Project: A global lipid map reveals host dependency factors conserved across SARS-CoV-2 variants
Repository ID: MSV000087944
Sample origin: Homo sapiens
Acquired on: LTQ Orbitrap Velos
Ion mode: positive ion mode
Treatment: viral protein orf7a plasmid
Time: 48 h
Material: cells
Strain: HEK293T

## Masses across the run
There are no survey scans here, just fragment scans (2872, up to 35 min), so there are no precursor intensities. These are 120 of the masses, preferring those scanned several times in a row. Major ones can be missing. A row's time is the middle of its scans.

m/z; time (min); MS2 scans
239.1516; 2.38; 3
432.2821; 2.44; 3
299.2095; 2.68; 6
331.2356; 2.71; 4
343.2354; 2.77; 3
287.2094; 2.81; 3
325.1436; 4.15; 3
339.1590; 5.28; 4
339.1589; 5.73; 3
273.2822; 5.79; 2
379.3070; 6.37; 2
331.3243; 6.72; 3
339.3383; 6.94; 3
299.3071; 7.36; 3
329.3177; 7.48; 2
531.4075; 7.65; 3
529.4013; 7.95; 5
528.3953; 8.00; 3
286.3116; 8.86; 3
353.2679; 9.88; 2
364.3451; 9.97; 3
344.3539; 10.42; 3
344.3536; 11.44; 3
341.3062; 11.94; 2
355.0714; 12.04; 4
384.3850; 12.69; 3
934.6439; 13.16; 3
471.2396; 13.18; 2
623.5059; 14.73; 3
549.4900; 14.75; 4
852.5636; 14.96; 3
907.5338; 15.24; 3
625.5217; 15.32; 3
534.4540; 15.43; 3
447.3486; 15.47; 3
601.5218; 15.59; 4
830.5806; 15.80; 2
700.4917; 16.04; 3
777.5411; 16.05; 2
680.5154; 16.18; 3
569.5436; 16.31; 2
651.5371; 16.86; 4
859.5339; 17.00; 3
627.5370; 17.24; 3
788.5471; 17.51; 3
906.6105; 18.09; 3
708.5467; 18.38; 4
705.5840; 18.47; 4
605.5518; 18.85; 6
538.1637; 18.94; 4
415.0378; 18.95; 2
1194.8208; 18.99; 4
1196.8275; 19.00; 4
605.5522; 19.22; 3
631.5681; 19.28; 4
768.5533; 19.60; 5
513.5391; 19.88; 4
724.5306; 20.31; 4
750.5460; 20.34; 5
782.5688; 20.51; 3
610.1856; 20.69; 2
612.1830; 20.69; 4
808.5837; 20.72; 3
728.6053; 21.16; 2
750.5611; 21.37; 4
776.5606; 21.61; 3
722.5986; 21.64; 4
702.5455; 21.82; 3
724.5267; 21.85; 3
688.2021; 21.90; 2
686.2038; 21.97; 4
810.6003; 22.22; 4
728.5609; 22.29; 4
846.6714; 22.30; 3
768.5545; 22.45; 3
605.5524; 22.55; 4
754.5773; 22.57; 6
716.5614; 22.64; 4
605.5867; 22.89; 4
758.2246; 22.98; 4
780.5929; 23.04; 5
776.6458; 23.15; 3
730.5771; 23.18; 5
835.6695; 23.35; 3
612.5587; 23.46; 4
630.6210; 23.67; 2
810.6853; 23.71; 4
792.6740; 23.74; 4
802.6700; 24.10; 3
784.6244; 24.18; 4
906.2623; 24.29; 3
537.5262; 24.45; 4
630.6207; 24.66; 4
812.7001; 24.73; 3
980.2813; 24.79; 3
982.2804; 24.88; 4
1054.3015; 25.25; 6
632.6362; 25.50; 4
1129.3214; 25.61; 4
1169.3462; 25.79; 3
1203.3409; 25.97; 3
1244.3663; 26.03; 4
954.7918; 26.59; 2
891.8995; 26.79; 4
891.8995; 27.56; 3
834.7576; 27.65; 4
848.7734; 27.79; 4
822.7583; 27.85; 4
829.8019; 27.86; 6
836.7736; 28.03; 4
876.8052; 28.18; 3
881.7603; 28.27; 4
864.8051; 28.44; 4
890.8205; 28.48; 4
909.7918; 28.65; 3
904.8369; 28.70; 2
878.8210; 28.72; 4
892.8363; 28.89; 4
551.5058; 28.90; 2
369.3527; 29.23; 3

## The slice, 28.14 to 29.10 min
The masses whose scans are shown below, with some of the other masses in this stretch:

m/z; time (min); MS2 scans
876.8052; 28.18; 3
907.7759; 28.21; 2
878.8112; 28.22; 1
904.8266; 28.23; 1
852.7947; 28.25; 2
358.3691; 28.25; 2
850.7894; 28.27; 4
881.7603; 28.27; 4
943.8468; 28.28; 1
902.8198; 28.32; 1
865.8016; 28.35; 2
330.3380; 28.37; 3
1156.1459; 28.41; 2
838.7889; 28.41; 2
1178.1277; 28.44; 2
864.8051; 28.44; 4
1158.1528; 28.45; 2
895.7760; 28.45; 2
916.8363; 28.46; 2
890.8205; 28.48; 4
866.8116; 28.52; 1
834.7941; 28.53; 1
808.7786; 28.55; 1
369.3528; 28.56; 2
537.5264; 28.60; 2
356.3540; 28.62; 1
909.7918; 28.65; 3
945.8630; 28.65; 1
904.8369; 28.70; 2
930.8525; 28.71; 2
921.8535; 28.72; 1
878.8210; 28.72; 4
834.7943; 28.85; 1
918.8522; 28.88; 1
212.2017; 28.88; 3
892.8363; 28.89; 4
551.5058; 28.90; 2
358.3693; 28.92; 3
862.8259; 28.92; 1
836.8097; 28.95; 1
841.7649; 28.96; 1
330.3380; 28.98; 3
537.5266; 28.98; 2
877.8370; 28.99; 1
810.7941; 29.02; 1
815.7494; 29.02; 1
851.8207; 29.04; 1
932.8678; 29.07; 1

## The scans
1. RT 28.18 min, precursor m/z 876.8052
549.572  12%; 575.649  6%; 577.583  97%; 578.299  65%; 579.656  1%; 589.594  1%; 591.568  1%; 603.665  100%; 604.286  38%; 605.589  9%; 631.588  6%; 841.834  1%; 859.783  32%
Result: Ion formula probably C55H106NO6+.

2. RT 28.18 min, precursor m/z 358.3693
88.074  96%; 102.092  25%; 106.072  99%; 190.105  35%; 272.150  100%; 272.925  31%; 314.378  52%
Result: Ion formula probably C22H48NO2+.

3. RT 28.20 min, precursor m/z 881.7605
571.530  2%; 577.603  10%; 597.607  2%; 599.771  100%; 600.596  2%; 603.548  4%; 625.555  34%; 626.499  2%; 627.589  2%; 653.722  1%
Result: Composition C55H102NaO6+; not identified further. A better scan would help confirm this. Much of the strong signal is not assigned to this ion.

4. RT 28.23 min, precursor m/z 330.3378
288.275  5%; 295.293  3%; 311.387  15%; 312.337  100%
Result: Composition C20H44NO2+; not identified further. Much of the strong signal is not assigned to this ion.

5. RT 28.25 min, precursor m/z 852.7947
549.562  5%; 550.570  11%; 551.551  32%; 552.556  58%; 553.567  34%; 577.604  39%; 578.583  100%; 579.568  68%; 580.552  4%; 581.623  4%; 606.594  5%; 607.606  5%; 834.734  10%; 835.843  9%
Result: Ion formula probably C53H104NO6+. What was isolated is the M+2 isotope of that ion.

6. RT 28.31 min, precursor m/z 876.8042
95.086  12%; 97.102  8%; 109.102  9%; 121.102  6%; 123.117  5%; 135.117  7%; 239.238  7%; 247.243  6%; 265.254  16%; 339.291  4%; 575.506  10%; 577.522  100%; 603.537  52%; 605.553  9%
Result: Lipid: TG 52:2 (C55H102O6, [M+NH4]+).
Peak formulas, by exact mass:
  m/z 95.086 C7H11+
  m/z 97.102 C7H13+
  m/z 109.102 C8H13+
  m/z 121.102 C9H13+
  m/z 123.117 C9H15+
  m/z 135.117 C10H15+
  m/z 239.238 C16H31O+
  m/z 247.243 C18H31+
  m/z 265.254 C18H33O+
  m/z 575.506 C37H67O4+
  m/z 577.522 C37H69O4+
  m/z 603.537 C39H71O4+
  m/z 605.553 C39H73O4+

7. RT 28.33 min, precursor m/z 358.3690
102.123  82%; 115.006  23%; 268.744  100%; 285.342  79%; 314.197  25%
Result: Ion formula probably C22H48NO2+.

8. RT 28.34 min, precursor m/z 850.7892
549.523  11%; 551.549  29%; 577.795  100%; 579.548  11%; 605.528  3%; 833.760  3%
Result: Ion formula probably C53H104NO6+. A better scan would help confirm this. Much of the strong signal is not assigned to this ion.

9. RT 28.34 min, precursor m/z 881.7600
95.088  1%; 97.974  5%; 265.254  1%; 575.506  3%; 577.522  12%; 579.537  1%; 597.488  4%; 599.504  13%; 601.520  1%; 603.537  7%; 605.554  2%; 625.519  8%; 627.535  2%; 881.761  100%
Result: Ion C55H102NaO6+, likely [M+Na]+ of C55H102O6; structure open. Confidence 0.95. Class: Glycerolipids.
Peak formulas, by exact mass:
  m/z 265.254 C18H33O+
  m/z 575.506 C37H67O4+
  m/z 577.522 C37H69O4+
  m/z 597.488 C37H66NaO4+
  m/z 603.537 C39H71O4+
  m/z 605.554 C39H73O4+
  m/z 625.519 C39H70NaO4+
  m/z 881.761 C55H102NaO6+ precursor

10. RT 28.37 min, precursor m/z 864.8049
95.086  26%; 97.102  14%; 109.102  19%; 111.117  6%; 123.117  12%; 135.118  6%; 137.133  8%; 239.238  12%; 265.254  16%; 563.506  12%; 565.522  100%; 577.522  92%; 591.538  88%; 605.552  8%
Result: [M+NH4]+ of TG 51:1, C54H102O6 (rule-based lipid annotation).
Peak formulas, by exact mass:
  m/z 95.086 C7H11+
  m/z 97.102 C7H13+
  m/z 109.102 C8H13+
  m/z 111.117 C8H15+
  m/z 123.117 C9H15+
  m/z 135.118 C10H15+
  m/z 137.133 C10H17+
  m/z 239.238 C16H31O+
  m/z 265.254 C18H33O+
  m/z 563.506 C36H67O4+
  m/z 565.522 C36H69O4+
  m/z 577.522 C37H69O4+
  m/z 591.538 C38H71O4+
  m/z 605.552 C39H73O4+

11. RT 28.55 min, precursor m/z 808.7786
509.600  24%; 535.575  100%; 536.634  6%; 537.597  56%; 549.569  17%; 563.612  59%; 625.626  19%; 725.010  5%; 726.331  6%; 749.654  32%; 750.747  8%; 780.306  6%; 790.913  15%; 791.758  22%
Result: Ion formula probably C51H102NO5+.

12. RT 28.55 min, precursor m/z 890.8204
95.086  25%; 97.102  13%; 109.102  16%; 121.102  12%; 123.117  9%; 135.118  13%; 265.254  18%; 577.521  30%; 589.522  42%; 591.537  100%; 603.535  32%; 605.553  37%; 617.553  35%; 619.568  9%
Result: triacylglycerol; TG 53:2; C56H104O6; [M+NH4]+. Sum composition; the individual chains are not resolved.
Peak formulas, by exact mass:
  m/z 95.086 C7H11+
  m/z 97.102 C7H13+
  m/z 109.102 C8H13+
  m/z 121.102 C9H13+
  m/z 123.117 C9H15+
  m/z 135.118 C10H15+
  m/z 265.254 C18H33O+
  m/z 577.521 C37H69O4+
  m/z 589.522 C38H69O4+
  m/z 591.537 C38H71O4+
  m/z 603.535 C39H71O4+
  m/z 605.553 C39H73O4+
  m/z 617.553 C40H73O4+
  m/z 619.568 C40H75O4+

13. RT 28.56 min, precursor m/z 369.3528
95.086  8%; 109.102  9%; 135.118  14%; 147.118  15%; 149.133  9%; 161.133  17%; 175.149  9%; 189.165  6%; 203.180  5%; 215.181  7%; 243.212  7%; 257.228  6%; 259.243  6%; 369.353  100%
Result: Composition C27H45+; not identified further. Confidence 1.00. Class: Steroids and steroid derivatives.
Peak formulas, by exact mass:
  m/z 95.086 C7H11+
  m/z 109.102 C8H13+
  m/z 135.118 C10H15+
  m/z 147.118 C11H15+
  m/z 149.133 C11H17+
  m/z 161.133 C12H17+
  m/z 175.149 C13H19+ (loss of C14H26)
  m/z 189.165 C14H21+ (loss of C13H24)
  m/z 203.180 C15H23+ (loss of C12H22)
  m/z 215.181 C16H23+ (loss of C11H22)
  m/z 243.212 C18H27+ (loss of C9H18)
  m/z 257.228 C19H29+ (loss of C8H16)
  m/z 259.243 C19H31+ (loss of C8H14)
  m/z 369.353 C27H45+ precursor

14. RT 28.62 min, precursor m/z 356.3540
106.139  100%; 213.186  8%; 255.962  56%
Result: Composition C22H46NO2+; not identified further.

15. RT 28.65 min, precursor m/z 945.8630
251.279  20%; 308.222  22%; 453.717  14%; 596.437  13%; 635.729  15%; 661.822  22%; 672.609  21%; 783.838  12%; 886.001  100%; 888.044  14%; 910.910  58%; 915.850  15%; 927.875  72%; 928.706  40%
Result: Ion formula probably C59H113N2O6+. Another ion of the same compound would help confirm this. Much of the strong signal is not assigned to this ion.

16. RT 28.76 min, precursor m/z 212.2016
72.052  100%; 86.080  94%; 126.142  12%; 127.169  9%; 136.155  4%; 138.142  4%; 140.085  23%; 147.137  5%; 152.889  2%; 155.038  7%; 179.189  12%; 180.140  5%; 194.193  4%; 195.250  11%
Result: Ion formula probably C13H26NO+. Much of the strong signal is not assigned to this ion.

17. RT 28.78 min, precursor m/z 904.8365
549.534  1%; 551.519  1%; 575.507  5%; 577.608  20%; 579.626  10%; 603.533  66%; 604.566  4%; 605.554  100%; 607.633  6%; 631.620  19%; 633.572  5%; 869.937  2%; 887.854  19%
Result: triacylglycerol; TG 54:2; C57H106O6; [M+NH4]+.
Peak formulas, by exact mass:
  m/z 575.507 C37H67O4+
  m/z 605.554 C39H73O4+

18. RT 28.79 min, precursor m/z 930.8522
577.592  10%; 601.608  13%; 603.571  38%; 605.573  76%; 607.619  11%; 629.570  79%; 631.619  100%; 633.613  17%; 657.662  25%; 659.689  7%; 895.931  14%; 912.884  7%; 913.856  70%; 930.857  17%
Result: Ion formula probably C59H112NO6+.

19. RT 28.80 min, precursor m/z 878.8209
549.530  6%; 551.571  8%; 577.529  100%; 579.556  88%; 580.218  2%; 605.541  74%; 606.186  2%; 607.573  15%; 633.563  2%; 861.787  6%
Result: Composition C55H108NO6+; not identified further. A better scan would help confirm this.

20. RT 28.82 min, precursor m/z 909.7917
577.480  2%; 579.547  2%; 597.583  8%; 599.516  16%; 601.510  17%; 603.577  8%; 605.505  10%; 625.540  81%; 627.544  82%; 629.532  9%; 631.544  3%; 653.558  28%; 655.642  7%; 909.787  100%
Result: Appears at about the same time as scan 17, and the two masses fit one molecule, C57H106O6, as [M+NH4]+ there and [M+Na]+ here. The ion is then C57H106NaO6+.

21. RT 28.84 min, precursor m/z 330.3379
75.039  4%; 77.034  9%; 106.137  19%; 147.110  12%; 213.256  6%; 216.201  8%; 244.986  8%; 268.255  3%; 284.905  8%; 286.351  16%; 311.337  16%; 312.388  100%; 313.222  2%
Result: Ion formula probably C20H44NO2+. Much of the strong signal is not assigned to this ion.

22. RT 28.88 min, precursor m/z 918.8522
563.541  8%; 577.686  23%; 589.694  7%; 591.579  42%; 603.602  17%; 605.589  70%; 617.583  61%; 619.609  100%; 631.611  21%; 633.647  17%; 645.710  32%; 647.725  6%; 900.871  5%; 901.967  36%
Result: Ion formula probably C58H112NO6+.

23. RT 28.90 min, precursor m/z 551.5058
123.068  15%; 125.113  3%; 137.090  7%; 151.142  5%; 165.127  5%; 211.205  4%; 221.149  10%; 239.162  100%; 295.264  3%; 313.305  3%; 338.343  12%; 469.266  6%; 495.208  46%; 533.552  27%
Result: Composition C35H67O4+; not identified further. A better scan would help confirm this.

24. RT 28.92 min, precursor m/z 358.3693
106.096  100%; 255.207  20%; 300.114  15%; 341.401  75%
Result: Composition C22H48NO2+; not identified further. Much of the strong signal is not assigned to this ion.

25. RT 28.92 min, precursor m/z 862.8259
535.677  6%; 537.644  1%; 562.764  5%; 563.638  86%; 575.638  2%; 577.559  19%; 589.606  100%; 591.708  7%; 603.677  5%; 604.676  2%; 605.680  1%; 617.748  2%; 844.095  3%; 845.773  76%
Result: Ion formula probably C55H108NO5+. A better scan would help confirm this.

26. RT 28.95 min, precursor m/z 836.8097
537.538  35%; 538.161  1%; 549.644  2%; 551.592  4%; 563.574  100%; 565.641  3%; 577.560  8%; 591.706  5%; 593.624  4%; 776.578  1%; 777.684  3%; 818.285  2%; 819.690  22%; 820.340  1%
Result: Composition C53H106NO5+; not identified further. A better scan would help confirm this.

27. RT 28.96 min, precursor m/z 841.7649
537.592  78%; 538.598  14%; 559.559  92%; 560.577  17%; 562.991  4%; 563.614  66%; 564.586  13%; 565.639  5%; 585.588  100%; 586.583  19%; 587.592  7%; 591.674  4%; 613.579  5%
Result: Ion formula probably C53H102NaO5+. Another ion of the same compound would help confirm this.

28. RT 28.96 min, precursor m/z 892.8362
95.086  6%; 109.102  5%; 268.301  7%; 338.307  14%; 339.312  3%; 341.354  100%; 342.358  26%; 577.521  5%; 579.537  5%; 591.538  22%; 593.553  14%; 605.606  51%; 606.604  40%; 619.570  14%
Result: Level 3: TG 53:1 | C56H106O6 | [M+NH4]+.
Peak formulas, by exact mass:
  m/z 95.086 C7H11+
  m/z 109.102 C8H13+
  m/z 268.301 C18H38N+
  m/z 338.307 C21H40NO2+
  m/z 577.521 C37H69O4+
  m/z 579.537 C37H71O4+
  m/z 591.538 C38H71O4+
  m/z 593.553 C38H73O4+
  m/z 619.570 C40H75O4+

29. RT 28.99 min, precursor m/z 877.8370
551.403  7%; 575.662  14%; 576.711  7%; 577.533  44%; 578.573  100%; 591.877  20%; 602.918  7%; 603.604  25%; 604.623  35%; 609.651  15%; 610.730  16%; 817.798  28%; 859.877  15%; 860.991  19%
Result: Ion formula probably C55H109N2O5+. A better scan would help confirm this.

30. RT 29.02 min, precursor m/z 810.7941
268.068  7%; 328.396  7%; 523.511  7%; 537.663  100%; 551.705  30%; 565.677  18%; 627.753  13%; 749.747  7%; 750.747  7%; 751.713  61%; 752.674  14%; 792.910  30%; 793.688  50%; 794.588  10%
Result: Ion formula probably C51H104NO5+. A better scan would help confirm this.

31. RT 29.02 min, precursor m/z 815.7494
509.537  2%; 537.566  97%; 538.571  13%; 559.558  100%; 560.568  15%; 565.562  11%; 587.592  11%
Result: Ion formula probably C51H100NaO5+. Another ion of the same compound would help confirm this.

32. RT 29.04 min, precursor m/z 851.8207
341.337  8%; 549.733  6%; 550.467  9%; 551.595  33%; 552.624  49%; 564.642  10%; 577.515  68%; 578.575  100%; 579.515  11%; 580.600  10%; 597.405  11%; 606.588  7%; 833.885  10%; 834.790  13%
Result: Ion formula probably C53H107N2O5+.

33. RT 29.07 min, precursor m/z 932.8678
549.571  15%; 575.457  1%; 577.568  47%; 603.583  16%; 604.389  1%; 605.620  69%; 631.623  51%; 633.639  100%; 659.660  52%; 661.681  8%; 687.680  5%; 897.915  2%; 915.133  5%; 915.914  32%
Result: Ion formula probably C59H114NO6+.

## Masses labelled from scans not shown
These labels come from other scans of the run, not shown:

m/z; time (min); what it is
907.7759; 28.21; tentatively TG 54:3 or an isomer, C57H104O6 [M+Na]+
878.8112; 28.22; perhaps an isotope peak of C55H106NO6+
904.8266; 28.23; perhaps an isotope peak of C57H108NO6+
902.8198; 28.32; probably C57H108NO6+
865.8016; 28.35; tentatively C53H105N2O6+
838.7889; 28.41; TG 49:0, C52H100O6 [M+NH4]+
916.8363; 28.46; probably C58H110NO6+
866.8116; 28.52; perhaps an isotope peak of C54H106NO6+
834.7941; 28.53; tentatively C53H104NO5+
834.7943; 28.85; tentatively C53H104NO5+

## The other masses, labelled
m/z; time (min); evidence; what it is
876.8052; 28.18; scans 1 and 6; TG 52:2, C55H102O6 [M+NH4]+
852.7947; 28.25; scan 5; perhaps an isotope peak of C53H104NO6+
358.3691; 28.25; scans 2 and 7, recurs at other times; tentatively C22H48NO2+ (perhaps background, or a peak's tail)
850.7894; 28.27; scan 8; tentatively C53H104NO6+ (the spectrum may be mixed)
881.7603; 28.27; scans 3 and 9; probably C55H102O6 [M+Na]+
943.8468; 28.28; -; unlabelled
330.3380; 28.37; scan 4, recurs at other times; probably C20H44NO2+ (the spectrum may be mixed) (perhaps background, or a peak's tail)
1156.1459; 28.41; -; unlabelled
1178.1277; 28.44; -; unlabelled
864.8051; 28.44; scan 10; TG 51:1, C54H102O6 [M+NH4]+
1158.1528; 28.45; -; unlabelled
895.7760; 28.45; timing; probably [M+Na]+ of the molecule that gives 890.8205 (TG 53:2)
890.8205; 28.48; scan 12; TG 53:2, C56H104O6 [M+NH4]+
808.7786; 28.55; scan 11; tentatively C51H102NO5+
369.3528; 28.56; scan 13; C27H45+
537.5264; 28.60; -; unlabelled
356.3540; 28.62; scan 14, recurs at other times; probably C22H46NO2+ (perhaps background, or a peak's tail)
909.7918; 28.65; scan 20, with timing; probably [M+Na]+ of the molecule that gives 904.8369 (TG 54:2)
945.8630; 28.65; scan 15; tentatively C59H113N2O6+ (the spectrum may be mixed)
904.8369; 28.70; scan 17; TG 54:2, C57H106O6 [M+NH4]+
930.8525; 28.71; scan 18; tentatively C59H112NO6+
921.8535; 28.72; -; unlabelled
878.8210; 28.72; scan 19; probably C55H108NO6+
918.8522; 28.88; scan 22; tentatively C58H112NO6+
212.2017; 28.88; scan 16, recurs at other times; tentatively C13H26NO+ (the spectrum may be mixed) (perhaps background, or a peak's tail)
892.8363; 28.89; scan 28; TG 53:1, C56H106O6 [M+NH4]+
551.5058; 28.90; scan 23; probably C35H67O4+
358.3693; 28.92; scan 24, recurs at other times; probably C22H48NO2+ (the spectrum may be mixed) (perhaps background, or a peak's tail)
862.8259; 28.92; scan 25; tentatively C55H108NO5+
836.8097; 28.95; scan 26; probably C53H106NO5+
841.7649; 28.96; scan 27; tentatively C53H102NaO5+
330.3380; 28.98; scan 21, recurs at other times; tentatively C20H44NO2+ (the spectrum may be mixed) (perhaps background, or a peak's tail)
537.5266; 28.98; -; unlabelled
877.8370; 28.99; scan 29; tentatively C55H109N2O5+
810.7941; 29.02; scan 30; tentatively C51H104NO5+
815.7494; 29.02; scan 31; tentatively C51H100NaO5+
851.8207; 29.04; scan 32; tentatively C53H107N2O5+
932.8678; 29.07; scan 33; tentatively C59H114NO6+

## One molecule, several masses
- At 28.48 min, 2 masses probably come from one molecule, TG 53:2 (C56H104O6): 890.8205 [M+NH4]+ and 895.7760 [M+Na]+.
- At 28.70 min, 2 masses probably come from one molecule, TG 54:2 (C57H106O6): 904.8369 [M+NH4]+ and 909.7918 [M+Na]+.